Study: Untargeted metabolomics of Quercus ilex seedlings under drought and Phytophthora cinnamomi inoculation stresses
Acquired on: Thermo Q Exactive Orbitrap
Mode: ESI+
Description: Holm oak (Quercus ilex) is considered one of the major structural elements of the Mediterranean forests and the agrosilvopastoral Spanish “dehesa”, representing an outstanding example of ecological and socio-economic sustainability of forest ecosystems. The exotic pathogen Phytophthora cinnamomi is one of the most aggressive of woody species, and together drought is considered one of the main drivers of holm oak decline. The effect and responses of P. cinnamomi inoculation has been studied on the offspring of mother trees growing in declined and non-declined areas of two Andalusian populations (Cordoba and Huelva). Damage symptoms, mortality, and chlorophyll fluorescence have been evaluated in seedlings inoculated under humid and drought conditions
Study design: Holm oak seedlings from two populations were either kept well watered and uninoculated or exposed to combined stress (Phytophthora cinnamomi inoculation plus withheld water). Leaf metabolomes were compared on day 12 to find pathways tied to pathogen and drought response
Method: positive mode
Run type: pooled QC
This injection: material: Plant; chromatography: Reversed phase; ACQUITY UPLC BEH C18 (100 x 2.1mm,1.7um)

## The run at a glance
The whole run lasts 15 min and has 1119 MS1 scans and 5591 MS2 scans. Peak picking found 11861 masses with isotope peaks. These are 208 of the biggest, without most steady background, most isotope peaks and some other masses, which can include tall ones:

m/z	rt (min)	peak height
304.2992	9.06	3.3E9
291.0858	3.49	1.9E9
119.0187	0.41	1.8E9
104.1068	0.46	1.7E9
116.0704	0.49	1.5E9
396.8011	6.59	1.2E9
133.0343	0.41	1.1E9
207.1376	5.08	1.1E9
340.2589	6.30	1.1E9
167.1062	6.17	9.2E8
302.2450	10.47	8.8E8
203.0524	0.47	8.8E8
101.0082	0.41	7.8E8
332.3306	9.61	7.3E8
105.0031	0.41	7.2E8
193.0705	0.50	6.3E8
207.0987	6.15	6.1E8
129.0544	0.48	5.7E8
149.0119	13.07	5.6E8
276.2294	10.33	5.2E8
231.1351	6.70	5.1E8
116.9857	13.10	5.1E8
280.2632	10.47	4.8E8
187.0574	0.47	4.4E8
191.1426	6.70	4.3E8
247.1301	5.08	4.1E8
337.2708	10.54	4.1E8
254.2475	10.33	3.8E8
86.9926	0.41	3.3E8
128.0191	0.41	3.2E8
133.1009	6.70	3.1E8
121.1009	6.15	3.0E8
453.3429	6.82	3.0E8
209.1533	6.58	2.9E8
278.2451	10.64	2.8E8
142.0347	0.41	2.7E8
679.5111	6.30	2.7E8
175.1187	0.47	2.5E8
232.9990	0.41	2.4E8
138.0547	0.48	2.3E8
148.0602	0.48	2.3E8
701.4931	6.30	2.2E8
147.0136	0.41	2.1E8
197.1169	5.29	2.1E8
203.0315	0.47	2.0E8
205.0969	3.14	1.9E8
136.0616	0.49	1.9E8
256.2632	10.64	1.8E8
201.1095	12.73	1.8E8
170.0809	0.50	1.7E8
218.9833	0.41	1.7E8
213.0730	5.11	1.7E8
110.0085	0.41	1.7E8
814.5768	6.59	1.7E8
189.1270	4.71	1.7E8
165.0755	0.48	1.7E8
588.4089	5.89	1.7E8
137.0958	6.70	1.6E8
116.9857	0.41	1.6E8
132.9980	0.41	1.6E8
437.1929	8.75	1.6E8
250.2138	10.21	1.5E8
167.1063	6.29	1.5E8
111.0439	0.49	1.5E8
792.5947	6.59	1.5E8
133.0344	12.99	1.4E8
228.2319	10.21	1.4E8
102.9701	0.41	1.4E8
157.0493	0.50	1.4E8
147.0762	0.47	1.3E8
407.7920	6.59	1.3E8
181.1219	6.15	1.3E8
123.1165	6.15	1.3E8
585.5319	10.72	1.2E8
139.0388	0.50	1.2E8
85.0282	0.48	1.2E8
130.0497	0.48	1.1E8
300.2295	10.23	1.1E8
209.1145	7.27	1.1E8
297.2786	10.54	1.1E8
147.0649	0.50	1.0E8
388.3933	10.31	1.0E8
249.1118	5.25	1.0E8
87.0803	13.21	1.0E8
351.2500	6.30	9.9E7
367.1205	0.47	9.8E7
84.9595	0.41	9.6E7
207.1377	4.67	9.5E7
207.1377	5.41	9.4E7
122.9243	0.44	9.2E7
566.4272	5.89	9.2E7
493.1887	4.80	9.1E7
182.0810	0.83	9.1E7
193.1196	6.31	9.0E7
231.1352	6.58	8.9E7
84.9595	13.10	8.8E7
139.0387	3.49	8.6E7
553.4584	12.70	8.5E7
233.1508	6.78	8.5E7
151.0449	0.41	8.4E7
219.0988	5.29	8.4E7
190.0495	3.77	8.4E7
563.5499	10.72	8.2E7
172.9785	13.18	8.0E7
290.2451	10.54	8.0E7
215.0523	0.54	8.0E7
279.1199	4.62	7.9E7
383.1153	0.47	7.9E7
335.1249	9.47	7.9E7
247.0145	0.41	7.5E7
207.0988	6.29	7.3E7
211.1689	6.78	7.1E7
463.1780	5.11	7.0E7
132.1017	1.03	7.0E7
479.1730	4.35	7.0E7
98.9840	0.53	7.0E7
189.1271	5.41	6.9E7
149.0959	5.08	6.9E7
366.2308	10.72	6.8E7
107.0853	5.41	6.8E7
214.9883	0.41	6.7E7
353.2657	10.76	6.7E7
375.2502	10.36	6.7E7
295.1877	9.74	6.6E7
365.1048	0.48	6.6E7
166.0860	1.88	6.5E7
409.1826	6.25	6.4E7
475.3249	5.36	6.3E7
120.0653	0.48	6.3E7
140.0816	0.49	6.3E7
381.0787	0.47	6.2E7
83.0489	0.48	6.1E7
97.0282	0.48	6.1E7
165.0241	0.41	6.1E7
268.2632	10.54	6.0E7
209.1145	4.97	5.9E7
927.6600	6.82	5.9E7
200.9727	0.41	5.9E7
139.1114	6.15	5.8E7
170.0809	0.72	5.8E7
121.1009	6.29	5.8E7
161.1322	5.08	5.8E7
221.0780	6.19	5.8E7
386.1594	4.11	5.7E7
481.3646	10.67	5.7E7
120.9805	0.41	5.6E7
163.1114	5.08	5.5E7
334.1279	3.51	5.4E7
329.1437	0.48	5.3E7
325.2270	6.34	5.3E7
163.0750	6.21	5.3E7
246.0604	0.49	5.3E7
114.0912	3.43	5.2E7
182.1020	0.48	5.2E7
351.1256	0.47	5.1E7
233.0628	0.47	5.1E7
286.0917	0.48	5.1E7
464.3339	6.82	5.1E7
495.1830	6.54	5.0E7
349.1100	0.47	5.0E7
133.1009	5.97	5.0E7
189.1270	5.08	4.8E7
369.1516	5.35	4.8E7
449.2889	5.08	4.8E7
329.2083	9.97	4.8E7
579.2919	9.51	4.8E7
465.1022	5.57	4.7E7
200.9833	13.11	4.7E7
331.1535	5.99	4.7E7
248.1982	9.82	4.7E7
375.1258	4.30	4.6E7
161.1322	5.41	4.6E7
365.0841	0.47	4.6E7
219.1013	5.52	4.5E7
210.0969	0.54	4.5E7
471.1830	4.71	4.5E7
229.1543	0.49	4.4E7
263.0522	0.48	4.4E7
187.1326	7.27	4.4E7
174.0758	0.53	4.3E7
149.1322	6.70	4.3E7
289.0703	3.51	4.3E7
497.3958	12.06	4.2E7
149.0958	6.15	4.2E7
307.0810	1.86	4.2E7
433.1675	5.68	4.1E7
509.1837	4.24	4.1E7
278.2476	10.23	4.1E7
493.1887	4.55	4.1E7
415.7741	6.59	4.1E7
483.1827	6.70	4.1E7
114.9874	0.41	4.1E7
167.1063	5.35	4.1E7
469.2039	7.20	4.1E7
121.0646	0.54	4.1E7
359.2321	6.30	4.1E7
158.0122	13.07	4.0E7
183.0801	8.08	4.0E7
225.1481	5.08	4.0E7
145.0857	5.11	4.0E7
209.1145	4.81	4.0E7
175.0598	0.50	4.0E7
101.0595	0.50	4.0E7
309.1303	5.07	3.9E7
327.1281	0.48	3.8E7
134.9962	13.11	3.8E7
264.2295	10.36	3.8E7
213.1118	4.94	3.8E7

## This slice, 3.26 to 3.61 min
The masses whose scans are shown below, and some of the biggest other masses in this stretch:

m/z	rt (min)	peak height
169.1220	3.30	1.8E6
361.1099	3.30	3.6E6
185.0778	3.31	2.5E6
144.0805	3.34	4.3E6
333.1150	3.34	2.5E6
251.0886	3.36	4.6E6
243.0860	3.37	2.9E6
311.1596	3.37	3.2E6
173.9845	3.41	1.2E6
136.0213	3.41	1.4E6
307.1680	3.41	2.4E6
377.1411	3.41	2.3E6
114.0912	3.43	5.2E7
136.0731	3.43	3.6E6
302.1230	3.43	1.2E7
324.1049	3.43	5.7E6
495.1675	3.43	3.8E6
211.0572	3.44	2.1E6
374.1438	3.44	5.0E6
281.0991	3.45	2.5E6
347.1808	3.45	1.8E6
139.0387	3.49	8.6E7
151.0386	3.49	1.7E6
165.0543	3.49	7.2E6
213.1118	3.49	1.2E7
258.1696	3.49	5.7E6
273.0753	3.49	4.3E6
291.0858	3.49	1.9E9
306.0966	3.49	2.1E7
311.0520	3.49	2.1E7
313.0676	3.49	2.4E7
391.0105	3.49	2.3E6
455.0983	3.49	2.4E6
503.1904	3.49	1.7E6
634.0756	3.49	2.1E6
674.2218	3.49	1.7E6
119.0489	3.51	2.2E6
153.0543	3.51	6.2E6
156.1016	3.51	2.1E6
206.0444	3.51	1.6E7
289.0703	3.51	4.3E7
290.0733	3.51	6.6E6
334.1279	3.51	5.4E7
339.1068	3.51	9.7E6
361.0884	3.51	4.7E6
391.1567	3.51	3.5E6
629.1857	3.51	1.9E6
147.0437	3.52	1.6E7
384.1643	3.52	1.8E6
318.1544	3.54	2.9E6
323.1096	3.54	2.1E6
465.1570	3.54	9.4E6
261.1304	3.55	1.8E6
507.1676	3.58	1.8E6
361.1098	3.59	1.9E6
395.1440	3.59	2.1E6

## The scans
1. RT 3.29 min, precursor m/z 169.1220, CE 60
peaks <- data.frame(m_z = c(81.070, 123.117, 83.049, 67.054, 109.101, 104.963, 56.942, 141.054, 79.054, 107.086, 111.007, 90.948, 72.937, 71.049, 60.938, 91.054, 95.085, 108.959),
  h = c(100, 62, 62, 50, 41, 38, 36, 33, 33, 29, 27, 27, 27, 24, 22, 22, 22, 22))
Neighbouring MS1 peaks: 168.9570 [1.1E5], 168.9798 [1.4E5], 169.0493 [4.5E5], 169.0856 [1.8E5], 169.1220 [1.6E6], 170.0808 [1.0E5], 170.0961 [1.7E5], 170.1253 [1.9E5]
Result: Ion formula C10H17O2+; adduct and structure open. Confidence 1.00.
Fragment ions: 67.054 = C5H7+ | 71.049 = C4H7O+ (loss of C6H10O) | 79.054 = C6H7+ (loss of C4H10O2) | 81.070 = C6H9+ (loss of C4H8O2) | 83.049 = C5H7O+ (loss of C5H10O) | 91.054 = C7H7+ | 95.085 = C7H11+ (loss of C3H6O2) | 107.086 = C8H11+ (loss of C2H6O2) | 109.101 = C8H13+ (loss of C2H4O2) | 123.117 = C9H15+ (loss of CH2O2)

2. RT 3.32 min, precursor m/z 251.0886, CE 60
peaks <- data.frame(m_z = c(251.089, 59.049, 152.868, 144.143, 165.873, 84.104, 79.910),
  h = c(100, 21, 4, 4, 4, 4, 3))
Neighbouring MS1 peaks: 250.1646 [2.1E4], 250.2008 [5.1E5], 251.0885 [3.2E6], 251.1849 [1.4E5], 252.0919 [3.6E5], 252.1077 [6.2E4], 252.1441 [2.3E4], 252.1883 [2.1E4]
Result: Ion C11H16NaO5+, likely [M+Na]+ of C11H16O5; structure open. Another ion of the same compound would help confirm this. Confidence 0.92.
Fragment ions: 59.049 = C3H7O+ | 251.089 = C11H16NaO5+ precursor

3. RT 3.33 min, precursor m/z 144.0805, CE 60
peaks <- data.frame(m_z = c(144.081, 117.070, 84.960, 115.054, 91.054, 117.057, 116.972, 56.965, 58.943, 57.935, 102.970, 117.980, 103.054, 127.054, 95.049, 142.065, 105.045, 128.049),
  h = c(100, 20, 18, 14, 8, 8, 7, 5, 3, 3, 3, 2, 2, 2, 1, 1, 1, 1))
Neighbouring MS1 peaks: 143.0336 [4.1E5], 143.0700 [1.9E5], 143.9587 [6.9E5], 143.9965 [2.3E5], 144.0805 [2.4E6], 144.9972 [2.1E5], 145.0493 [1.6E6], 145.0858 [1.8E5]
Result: Ion formula C10H10N+; adduct and structure open. Confidence 1.00. Class: Indoles and derivatives.
Fragment ions: 91.054 = C7H7+ (loss of C3H3N) | 103.054 = C8H7+ (loss of C2H3N) | 115.054 = C9H7+ (loss of CH3N) | 117.057 = C8H7N+• | 117.070 = C9H9+ (loss of HCN) | 127.054 = C10H7+ (loss of NH3) | 128.049 = C9H6N+ (loss of CH4) | 144.081 = C10H10N+ precursor

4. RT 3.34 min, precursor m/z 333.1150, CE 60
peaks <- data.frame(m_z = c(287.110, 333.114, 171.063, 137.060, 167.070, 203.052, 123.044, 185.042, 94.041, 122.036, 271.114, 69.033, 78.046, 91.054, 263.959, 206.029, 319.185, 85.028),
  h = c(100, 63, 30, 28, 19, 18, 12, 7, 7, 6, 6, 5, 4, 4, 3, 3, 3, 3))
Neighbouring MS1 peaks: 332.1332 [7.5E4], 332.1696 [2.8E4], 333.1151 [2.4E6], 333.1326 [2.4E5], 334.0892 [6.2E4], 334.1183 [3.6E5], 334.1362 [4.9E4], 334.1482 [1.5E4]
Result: Ion C12H22NaO9+, likely [M+Na]+ of C12H22O9; structure open. Another ion of the same compound would help confirm this. Confidence 0.92.
Fragment ions: 69.033 = C4H5O+ | 123.044 = C7H7O2+ | 137.060 = C8H9O2+ | 167.070 = C9H11O3+ | 171.063 = C6H12NaO4+ | 185.042 = C6H10NaO5+ | 203.052 = C6H12NaO6+ | 271.114 = C11H20NaO6+ (loss of CH2O3) | 287.110 = C11H20NaO7+ (loss of CH2O2) | 333.114 = C12H22NaO9+ precursor

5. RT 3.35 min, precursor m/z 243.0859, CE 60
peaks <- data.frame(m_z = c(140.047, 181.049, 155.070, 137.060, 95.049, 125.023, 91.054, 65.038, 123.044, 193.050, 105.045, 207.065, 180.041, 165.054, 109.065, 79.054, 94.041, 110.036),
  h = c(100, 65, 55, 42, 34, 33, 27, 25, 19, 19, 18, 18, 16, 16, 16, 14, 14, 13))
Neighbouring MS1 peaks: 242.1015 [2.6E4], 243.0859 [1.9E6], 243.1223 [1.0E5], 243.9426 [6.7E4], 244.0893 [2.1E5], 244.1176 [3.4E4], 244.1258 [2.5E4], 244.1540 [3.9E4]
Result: Ion C11H15O6+, likely [M+H]+ of C11H14O6; structure open. Confidence 1.00.
Fragment ions: 65.038 = C5H5+ | 79.054 = C6H7+ | 91.054 = C7H7+ | 94.041 = C6H6O+• | 95.049 = C6H7O+ | 109.065 = C7H9O+ | 110.036 = C6H6O2+• | 123.044 = C7H7O2+ | 125.023 = C6H5O3+ | 137.060 = C8H9O2+ | 140.047 = C7H8O3+• | 155.070 = C8H11O3+ (loss of C3H4O3) | 165.054 = C9H9O3+ (loss of C2H6O3) | 180.041 = C9H8O4+• | 181.049 = C9H9O4+ (loss of C2H6O2) | 193.050 = C10H9O4+ | 207.065 = C11H11O4+ (loss of 2 H2O)
Structure candidates for C11H14O6 [M+H]+, most likely first: 2,3-dihydroxy-1-(4-hydroxy-3,5-dimethoxyphenyl)propan-1-one, COc1cc(C(=O)C(O)CO)cc(OC)c1O: 0.48 | methyl 2-hydroxy-2-(4-hydroxy-3,5-dimethoxyphenyl)acetate, COC(=O)C(O)c1cc(OC)c(O)c(OC)c1: 0.03 | 3,3-dihydroxy-1-(4-hydroxy-3,5-dimethoxyphenyl)propan-1-one, COc1cc(C(=O)CC(O)O)cc(OC)c1O: 0.03 | other: 0.46

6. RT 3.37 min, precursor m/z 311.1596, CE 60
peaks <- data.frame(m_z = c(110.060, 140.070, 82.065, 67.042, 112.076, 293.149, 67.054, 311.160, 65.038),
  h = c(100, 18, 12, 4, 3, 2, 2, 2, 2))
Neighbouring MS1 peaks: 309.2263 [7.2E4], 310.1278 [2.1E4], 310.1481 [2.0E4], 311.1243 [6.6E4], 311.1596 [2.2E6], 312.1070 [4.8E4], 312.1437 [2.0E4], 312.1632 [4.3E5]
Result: Ion formula C15H23N2O5+; adduct and structure open. Confidence 0.98.
Fragment ions: 82.065 = C5H8N+ | 110.060 = C6H8NO+ | 140.070 = C7H10NO2+ | 311.160 = C15H23N2O5+ precursor

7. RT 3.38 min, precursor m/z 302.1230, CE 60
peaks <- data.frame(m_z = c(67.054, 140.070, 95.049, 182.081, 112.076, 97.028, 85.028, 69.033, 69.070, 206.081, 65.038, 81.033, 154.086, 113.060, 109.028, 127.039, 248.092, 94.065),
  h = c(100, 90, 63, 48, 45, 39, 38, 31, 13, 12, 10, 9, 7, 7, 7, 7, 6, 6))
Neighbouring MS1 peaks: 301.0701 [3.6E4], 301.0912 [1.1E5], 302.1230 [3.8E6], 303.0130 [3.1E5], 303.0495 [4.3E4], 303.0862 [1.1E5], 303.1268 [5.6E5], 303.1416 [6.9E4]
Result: Ion formula C13H20NO7+; adduct and structure open. Confidence 1.00.
Fragment ions: 65.038 = C5H5+ | 67.054 = C5H7+ | 69.033 = C4H5O+ | 69.070 = C5H9+ | 81.033 = C5H5O+ | 85.028 = C4H5O2+ | 94.065 = C6H8N+ | 95.049 = C6H7O+ | 97.028 = C5H5O2+ | 109.028 = C6H5O2+ | 112.076 = C6H10NO+ | 113.060 = C6H9O2+ | 127.039 = C6H7O3+ | 140.070 = C7H10NO2+ | 154.086 = C8H12NO2+ | 182.081 = C9H12NO3+ | 206.081 = C11H12NO3+

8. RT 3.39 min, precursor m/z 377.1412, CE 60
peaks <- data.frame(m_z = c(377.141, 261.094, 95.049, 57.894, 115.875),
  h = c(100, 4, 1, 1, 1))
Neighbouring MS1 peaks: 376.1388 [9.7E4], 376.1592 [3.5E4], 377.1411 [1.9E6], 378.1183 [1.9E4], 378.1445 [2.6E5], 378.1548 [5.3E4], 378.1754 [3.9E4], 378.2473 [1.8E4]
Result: Ion formula C14H26NaO10+; adduct and structure open. Confidence 0.92.
Fragment ions: 95.049 = C6H7O+ | 261.094 = C9H18NaO7+ | 377.141 = C14H26NaO10+ precursor

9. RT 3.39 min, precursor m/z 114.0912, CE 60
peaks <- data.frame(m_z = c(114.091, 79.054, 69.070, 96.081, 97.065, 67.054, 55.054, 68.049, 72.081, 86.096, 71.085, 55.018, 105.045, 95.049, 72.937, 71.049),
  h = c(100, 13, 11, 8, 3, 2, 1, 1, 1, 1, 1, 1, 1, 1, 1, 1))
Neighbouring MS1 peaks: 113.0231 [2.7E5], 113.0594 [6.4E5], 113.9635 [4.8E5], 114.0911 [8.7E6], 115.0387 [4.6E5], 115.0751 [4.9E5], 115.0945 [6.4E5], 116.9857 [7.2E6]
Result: Ion formula C6H12NO+; adduct and structure open. Confidence 1.00.
Fragment ions: 55.018 = C3H3O+ (loss of C3H9N) | 55.054 = C4H7+ (loss of C2H5NO) | 67.054 = C5H7+ (loss of CH5NO) | 68.049 = C4H6N+ (loss of C2H6O) | 69.070 = C5H9+ (loss of CH3NO) | 71.049 = C4H7O+ (loss of C2H5N) | 71.085 = C5H11+ (loss of HNCO) | 72.081 = C4H10N+ (loss of C2H2O) | 79.054 = C6H7+ (loss of H2O + NH3) | 86.096 = C5H12N+ (loss of CO) | 96.081 = C6H10N+ (loss of H2O) | 97.065 = C6H9O+ (loss of NH3) | 114.091 = C6H12NO+ precursor

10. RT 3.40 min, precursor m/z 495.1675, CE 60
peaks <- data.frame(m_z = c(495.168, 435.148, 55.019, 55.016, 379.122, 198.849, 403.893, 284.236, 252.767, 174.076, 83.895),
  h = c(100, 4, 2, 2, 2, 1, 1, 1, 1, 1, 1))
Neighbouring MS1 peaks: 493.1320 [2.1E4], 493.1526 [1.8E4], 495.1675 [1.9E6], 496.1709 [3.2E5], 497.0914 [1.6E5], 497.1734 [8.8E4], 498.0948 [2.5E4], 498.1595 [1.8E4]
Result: Neutral losses: C2H4O2 to 435.148. Small ions: 174.076 C7H12NO4+.

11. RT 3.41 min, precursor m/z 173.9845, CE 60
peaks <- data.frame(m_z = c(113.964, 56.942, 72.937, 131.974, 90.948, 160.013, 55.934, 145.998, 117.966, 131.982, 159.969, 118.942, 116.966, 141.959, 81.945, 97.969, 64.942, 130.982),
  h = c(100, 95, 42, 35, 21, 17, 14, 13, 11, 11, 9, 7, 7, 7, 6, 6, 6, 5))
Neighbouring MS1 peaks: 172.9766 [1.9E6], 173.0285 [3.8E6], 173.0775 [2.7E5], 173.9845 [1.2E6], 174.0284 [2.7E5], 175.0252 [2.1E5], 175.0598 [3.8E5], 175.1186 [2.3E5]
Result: Reads as inorganic or metal-containing ion. Confidence 0.80.

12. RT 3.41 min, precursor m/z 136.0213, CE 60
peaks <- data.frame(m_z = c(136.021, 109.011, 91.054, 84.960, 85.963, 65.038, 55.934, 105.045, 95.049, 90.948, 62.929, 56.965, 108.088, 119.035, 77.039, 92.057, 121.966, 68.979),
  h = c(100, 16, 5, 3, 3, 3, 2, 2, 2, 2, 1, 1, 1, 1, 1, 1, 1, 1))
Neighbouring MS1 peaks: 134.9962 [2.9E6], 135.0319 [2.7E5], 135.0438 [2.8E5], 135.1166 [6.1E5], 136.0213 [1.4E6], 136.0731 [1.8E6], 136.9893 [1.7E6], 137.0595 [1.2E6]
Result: Ion formula C7H6NS+; adduct and structure open. The spectrum may be mixed.

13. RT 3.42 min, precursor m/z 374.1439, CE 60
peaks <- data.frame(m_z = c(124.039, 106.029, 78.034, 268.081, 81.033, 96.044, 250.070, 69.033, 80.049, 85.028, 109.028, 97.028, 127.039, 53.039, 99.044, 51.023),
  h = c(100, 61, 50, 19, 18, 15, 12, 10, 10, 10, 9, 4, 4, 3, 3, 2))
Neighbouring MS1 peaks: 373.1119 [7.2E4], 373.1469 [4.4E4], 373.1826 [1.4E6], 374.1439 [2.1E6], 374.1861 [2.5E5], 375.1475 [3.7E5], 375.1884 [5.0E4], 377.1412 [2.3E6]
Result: Ion formula C16H24NO9+; adduct and structure open. Confidence 0.99.
Fragment ions: 69.033 = C4H5O+ | 78.034 = C5H4N+ | 80.049 = C5H6N+ | 81.033 = C5H5O+ | 85.028 = C4H5O2+ | 96.044 = C5H6NO+ | 97.028 = C5H5O2+ | 106.029 = C6H4NO+ | 109.028 = C6H5O2+ | 124.039 = C6H6NO2+ | 127.039 = C6H7O3+ | 268.081 = C12H14NO6+

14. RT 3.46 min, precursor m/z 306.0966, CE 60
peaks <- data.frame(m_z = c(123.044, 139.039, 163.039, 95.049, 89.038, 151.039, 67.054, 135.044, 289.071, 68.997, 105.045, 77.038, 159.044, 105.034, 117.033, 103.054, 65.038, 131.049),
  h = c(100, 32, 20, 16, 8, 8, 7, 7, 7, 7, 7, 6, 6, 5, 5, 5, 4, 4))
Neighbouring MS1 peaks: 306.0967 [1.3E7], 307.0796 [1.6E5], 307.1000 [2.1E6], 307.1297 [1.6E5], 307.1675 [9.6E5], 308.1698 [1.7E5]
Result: Ion formula C15H16NO6+; adduct and structure open. Confidence 1.00.
Fragment ions: 65.038 = C5H5+ | 67.054 = C5H7+ | 68.997 = C3HO2+ | 77.038 = C6H5+ | 89.038 = C7H5+ | 95.049 = C6H7O+ | 103.054 = C8H7+ | 105.034 = C7H5O+ | 117.033 = C8H5O+ | 123.044 = C7H7O2+ | 135.044 = C8H7O2+ | 139.039 = C7H7O3+ | 151.039 = C8H7O3+ | 159.044 = C10H7O2+ | 163.039 = C9H7O3+ | 289.071 = C15H13O6+ (loss of NH3)

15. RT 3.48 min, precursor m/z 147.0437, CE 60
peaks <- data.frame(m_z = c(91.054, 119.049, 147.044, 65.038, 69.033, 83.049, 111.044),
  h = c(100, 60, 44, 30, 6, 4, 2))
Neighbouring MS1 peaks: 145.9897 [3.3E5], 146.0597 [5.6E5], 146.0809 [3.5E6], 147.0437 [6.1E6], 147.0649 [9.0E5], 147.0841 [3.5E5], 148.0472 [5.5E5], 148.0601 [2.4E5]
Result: Ion formula C9H7O2+; adduct and structure open. May be an in-source fragment. Confidence 1.00.
Fragment ions: 65.038 = C5H5+ (loss of C4H2O2) | 91.054 = C7H7+ (loss of C2O2) | 119.049 = C8H7O+ (loss of CO) | 147.044 = C9H7O2+ precursor

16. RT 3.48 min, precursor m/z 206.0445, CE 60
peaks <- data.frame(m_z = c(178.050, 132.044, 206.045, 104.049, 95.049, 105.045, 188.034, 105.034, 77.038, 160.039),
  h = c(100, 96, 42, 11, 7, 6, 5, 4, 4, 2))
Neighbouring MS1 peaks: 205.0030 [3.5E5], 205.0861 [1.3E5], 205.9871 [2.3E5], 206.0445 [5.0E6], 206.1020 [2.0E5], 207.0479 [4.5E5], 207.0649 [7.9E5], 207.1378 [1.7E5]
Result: Putatively xanthurenic acid (C10H7NO4, [M+H]+): O=C(O)c1cc(=O)c2cccc(O)c2[nH]1 A positional isomer or stereoisomer could give the same spectrum.
Fragment ions: 77.038 = C6H5+ phenyl | 104.049 = C7H6N+ | 105.034 = C7H5O+ | 132.044 = C8H6NO+ (loss of C2H2O3) | 178.050 = C9H8NO3+ (loss of CO) | 206.045 = C10H8NO4+ precursor

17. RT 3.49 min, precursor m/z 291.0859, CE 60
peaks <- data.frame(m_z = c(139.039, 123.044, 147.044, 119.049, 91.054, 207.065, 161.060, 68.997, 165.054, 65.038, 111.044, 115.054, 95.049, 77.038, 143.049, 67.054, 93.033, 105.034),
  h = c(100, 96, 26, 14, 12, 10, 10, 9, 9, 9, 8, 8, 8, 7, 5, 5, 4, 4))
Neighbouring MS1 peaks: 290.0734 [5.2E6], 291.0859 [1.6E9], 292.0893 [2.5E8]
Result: Neutral formula C15H14O6 ([M+H]+); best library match epicatechin, SMILES Oc1cc(O)c2c(c1)OC(c1ccc(O)c(O)c1)C(O)C2. The spectrum does not separate it from 3`,4,4`,5,7-Pentahydroxyflavan (Oc1cc(O)c2c(c1)OC(c1ccc(O)c(O)c1)CC2O).
Fragment ions: 65.038 = C5H5+ | 67.054 = C5H7+ | 68.997 = C3HO2+ | 77.038 = C6H5+ | 91.054 = C7H7+ | 93.033 = C6H5O+ | 95.049 = C6H7O+ | 105.034 = C7H5O+ | 111.044 = C6H7O2+ | 115.054 = C9H7+ | 119.049 = C8H7O+ | 123.044 = C7H7O2+ | 139.039 = C7H7O3+ | 143.049 = C10H7O+ | 147.044 = C9H7O2+ | 161.060 = C10H9O2+ | 165.054 = C9H9O3+

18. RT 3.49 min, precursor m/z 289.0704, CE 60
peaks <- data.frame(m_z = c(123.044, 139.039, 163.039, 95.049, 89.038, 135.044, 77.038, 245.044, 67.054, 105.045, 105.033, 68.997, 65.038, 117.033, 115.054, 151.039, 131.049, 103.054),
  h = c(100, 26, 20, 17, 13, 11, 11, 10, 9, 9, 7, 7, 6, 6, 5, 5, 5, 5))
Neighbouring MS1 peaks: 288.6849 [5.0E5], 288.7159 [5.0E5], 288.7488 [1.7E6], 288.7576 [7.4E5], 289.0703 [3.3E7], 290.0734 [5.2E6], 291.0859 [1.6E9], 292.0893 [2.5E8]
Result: Appears at about the same time as scan 14, and together they fit one molecule, C15H12O6, as [M+NH4]+ there and [M+H]+ here. That would make the ion C15H13O6+.
Fragment ions: 65.038 = C5H5+ | 67.054 = C5H7+ | 68.997 = C3HO2+ | 77.038 = C6H5+ | 89.038 = C7H5+ | 95.049 = C6H7O+ | 103.054 = C8H7+ | 105.033 = C7H5O+ | 115.054 = C9H7+ | 117.033 = C8H5O+ | 123.044 = C7H7O2+ | 131.049 = C9H7O+ | 135.044 = C8H7O2+ | 139.039 = C7H7O3+ | 163.039 = C9H7O3+

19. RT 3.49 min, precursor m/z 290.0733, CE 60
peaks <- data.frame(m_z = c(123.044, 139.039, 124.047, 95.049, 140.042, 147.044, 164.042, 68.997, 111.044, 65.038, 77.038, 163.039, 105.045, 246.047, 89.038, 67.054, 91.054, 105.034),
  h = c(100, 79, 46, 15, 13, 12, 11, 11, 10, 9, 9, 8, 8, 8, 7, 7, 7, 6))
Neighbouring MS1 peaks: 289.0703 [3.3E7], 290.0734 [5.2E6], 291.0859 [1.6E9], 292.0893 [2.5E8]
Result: Ion C15H13O6+, likely [M+H]+ of C15H12O6; structure open. What was isolated is the M+1 isotope of that ion. Confidence 0.89.

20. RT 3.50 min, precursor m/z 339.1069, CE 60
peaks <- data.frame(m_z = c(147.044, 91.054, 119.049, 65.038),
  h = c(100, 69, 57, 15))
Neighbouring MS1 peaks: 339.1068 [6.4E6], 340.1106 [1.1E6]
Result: Ion formula C16H19O8+; adduct and structure open. Confidence 1.00.
Fragment ions: 65.038 = C5H5+ | 91.054 = C7H7+ | 119.049 = C8H7O+ | 147.044 = C9H7O2+

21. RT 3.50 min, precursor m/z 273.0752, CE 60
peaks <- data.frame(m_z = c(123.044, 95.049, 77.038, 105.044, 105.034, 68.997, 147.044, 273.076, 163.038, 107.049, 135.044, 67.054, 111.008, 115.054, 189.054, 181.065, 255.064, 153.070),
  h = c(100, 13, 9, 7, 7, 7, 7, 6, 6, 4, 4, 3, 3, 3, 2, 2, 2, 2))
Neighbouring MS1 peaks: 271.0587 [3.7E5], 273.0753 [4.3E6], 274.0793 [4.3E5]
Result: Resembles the [M+H]+ spectrum of Melilitocarpan B (COc1ccc2c(c1O)OCC1c3ccc(O)cc3OC21, m/z 287.0914); the precursor differs by -CH2. 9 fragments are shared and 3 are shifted. Likely C15H12O5, observed as [M+H]+. The scaffold is a hypothesis.
Fragment ions: 77.038 = C6H5+ | 95.049 = C6H7O+ | 123.044 = C7H7O2+ | 135.044 = C8H7O2+ | 147.044 = C9H7O2+ | 163.038 = C9H7O3+ | 181.065 = C13H9O+ (loss of C2H4O4) | 255.064 = C15H11O4+ (loss of H2O) | 273.076 = C15H13O5+ precursor

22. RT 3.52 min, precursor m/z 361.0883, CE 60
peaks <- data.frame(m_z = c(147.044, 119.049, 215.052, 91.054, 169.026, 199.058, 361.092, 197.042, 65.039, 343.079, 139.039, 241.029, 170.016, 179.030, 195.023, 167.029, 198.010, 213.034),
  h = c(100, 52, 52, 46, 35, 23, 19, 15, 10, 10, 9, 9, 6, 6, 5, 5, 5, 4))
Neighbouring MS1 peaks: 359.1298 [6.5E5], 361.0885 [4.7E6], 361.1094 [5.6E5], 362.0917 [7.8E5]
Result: Formula C16H18O8, ion [M+Na]+. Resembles 1,3,4-trihydroxy-5-[(E)-3-(4-hydroxyphenyl)prop-2-enoyl]oxycyclohexane-1-carboxylic acid (C(=Cc1ccc(O)cc1)C(=O)OC1CC(O)(C(=O)O)CC(O)C1O) but not peak for peak; possibly an isomer.
Fragment ions: 91.054 = C7H7+ | 119.049 = C8H7O+ | 147.044 = C9H7O2+ | 169.026 = C9H6NaO2+ | 197.042 = C7H10NaO5+ | 199.058 = C7H12NaO5+ | 215.052 = C7H12NaO6+ | 343.079 = C16H16NaO7+ (loss of H2O) | 361.092 = C16H18NaO8+ precursor

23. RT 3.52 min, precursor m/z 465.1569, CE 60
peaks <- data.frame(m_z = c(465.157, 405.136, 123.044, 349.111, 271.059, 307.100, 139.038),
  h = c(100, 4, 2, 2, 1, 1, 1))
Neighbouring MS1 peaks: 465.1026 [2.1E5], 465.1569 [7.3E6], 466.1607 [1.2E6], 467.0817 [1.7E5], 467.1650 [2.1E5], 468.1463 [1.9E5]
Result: Ion formula C17H30NaO13+; adduct and structure open. Confidence 0.93.
Fragment ions: 123.044 = C7H7O2+ | 139.038 = C7H7O3+ | 307.100 = C10H20NaO9+ | 349.111 = C12H22NaO10+ | 405.136 = C15H26NaO11+ (loss of C2H4O2) | 465.157 = C17H30NaO13+ precursor

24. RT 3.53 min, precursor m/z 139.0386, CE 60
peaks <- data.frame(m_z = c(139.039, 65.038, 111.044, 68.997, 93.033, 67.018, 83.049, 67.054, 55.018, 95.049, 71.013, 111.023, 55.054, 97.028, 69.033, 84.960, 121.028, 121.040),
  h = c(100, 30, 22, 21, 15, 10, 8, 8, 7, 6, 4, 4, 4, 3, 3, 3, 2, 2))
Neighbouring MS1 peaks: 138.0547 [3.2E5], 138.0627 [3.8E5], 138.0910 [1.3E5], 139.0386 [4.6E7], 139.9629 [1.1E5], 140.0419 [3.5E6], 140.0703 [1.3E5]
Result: Elutes with scan 17, which has this ion among its fragments, so it may be a piece broken off in the ion source. Going by this scan only: Ion formula C7H7O3+; adduct and structure open. May be an in-source fragment. Confidence 1.00.
Fragment ions: 55.018 = C3H3O+ (loss of C4H4O2) | 55.054 = C4H7+ (loss of C3O3) | 65.038 = C5H5+ (loss of C2H2O3) | 67.018 = C4H3O+ (loss of C3H4O2) | 67.054 = C5H7+ (loss of C2O3) | 68.997 = C3HO2+ (loss of C4H6O) | 69.033 = C4H5O+ (loss of C3H2O2) | 71.013 = C3H3O2+ (loss of C4H4O) | 83.049 = C5H7O+ (loss of C2O2) | 93.033 = C6H5O+ (loss of CH2O2) | 95.049 = C6H7O+ (loss of CO2) | 97.028 = C5H5O2+ (loss of C2H2O) | 111.044 = C6H7O2+ (loss of CO) | 121.028 = C7H5O2+ (loss of H2O) | 139.039 = C7H7O3+ precursor

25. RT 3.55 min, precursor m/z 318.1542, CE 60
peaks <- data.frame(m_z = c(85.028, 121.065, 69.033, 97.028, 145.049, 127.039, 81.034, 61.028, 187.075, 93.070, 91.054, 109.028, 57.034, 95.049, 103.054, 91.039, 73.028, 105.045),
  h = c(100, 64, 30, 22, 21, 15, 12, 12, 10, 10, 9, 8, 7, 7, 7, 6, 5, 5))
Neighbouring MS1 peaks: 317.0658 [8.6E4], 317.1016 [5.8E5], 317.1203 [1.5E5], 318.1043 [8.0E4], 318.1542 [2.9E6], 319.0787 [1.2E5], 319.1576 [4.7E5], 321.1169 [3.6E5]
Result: [M+NH4]+, C14H20O7, OCC1OC(OCCc2ccc(O)cc2)C(O)C(O)C1O, Salidroside [level 2] The spectrum does not separate it from 2-[4-(2-hydroxyethyl)phenoxy]-6-(hydroxymethyl)oxane-3,4,5-triol (OCCc1ccc(OC2OC(CO)C(O)C(O)C2O)cc1).
Fragment ions: 57.034 = C3H5O+ | 61.028 = C2H5O2+ | 69.033 = C4H5O+ | 73.028 = C3H5O2+ | 81.034 = C5H5O+ | 85.028 = C4H5O2+ | 91.039 = C3H7O3+ | 93.070 = C7H9+ | 97.028 = C5H5O2+ | 109.028 = C6H5O2+ | 121.065 = C8H9O+ | 127.039 = C6H7O3+ | 145.049 = C6H9O4+ | 187.075 = C12H11O2+

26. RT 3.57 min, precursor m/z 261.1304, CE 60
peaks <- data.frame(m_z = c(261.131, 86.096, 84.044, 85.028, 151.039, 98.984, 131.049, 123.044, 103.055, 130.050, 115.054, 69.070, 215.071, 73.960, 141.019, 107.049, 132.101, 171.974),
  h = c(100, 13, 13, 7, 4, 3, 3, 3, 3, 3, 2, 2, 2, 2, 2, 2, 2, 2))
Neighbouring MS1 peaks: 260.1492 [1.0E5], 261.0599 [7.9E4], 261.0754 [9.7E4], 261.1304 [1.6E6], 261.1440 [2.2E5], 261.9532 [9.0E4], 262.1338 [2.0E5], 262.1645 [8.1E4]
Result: Small ions: 115.054 C9H7+, 107.049 C7H7O+, 86.096 C5H12N+, 84.044 C4H6NO+, 69.070 C5H9+.

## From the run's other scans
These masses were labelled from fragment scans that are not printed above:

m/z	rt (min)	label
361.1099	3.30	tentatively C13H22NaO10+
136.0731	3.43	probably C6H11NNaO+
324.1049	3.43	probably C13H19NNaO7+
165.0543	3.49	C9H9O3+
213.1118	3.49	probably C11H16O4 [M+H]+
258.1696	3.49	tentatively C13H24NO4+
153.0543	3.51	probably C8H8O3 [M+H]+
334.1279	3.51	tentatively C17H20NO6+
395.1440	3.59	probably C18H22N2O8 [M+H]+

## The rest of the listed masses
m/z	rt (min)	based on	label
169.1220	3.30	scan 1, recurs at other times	C10H17O2+ (perhaps background, or a peak's tail)
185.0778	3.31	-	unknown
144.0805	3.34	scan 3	C10H10N+
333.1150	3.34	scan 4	probably C12H22O9 [M+Na]+
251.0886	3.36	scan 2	probably C11H16O5 [M+Na]+
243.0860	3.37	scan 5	probably C11H14O6 [M+H]+
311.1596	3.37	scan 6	C15H23N2O5+
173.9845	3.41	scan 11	probably an inorganic or metal-containing ion
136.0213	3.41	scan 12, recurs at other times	probably C7H6NS+ (the spectrum may be mixed) (perhaps background, or a peak's tail)
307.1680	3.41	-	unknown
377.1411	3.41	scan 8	C14H26NaO10+
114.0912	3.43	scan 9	C6H12NO+
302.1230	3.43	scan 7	C13H20NO7+
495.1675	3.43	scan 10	unknown
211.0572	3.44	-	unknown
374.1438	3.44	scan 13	C16H24NO9+
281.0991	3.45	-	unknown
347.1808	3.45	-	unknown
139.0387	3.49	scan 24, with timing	C7H7O3+, probably an in-source fragment of the molecule that gives 291.0858 (putatively epicatechin or an isomer)
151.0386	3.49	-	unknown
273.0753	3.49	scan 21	probably C15H12O5 [M+H]+
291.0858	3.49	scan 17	putatively epicatechin or an isomer, C15H14O6 [M+H]+
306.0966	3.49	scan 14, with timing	probably [M+NH4]+ of the molecule that gives 289.0703 (C15H12O6)
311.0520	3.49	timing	probably [M+Na]+ of the molecule that gives 289.0703 (C15H12O6)
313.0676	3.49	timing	probably [M+Na]+ of the molecule that gives 291.0858 (putatively epicatechin or an isomer)
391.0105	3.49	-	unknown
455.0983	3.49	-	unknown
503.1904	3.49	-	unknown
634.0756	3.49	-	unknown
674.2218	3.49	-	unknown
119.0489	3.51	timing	probably an in-source fragment of the molecule that gives 291.0858 (putatively epicatechin or an isomer)
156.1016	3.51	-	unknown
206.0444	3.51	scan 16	putatively xanthurenic acid, C10H7NO4 [M+H]+
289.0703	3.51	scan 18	C15H13O6+, which with 311.0520 and 306.0966 fits [M+H]+ of C15H12O6
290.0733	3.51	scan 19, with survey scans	probably an isotope peak of 289.0703
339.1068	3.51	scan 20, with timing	probably [M+H]+ of the molecule that gives 361.0884 (C16H18O8)
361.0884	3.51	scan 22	tentatively 1,3,4-trihydroxy-5-[(E)-3-(4-hydroxyphenyl)prop-2-enoyl]oxycyclohexane-1-carboxylic acid or an isomer, C16H18O8 [M+Na]+
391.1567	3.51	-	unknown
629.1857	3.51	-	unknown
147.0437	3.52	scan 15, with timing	C9H7O2+, probably an in-source fragment of the molecule that gives 291.0858 (putatively epicatechin or an isomer)
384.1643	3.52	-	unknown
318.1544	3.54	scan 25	putatively Salidroside or an isomer, C14H20O7 [M+NH4]+
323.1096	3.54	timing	probably [M+Na]+ of the molecule that gives 318.1544 (putatively Salidroside or an isomer)
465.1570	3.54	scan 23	C17H30NaO13+
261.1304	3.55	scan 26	unknown
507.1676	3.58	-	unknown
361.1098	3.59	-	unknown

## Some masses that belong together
- At 3.49 min, 5 masses probably come from one molecule, putatively epicatechin or an isomer (C15H14O6): 291.0858 [M+H]+, 313.0676 [M+Na]+, 119.0489 fragment, 139.0387 fragment and 147.0437 fragment.
- At 3.51 min, 2 masses probably come from one molecule, tentatively 1,3,4-trihydroxy-5-[(E)-3-(4-hydroxyphenyl)prop-2-enoyl]oxycyclohexane-1-carboxylic acid or an isomer (C16H18O8): 361.0884 [M+Na]+ and 339.1068 [M+H]+.
- At 3.51 min, 3 masses probably come from one molecule, C15H12O6: 289.0703 [M+H]+, 311.0520 [M+Na]+ and 306.0966 [M+NH4]+.
- At 3.54 min, 2 masses probably come from one molecule, putatively Salidroside or an isomer (C14H20O7): 318.1544 [M+NH4]+ and 323.1096 [M+Na]+.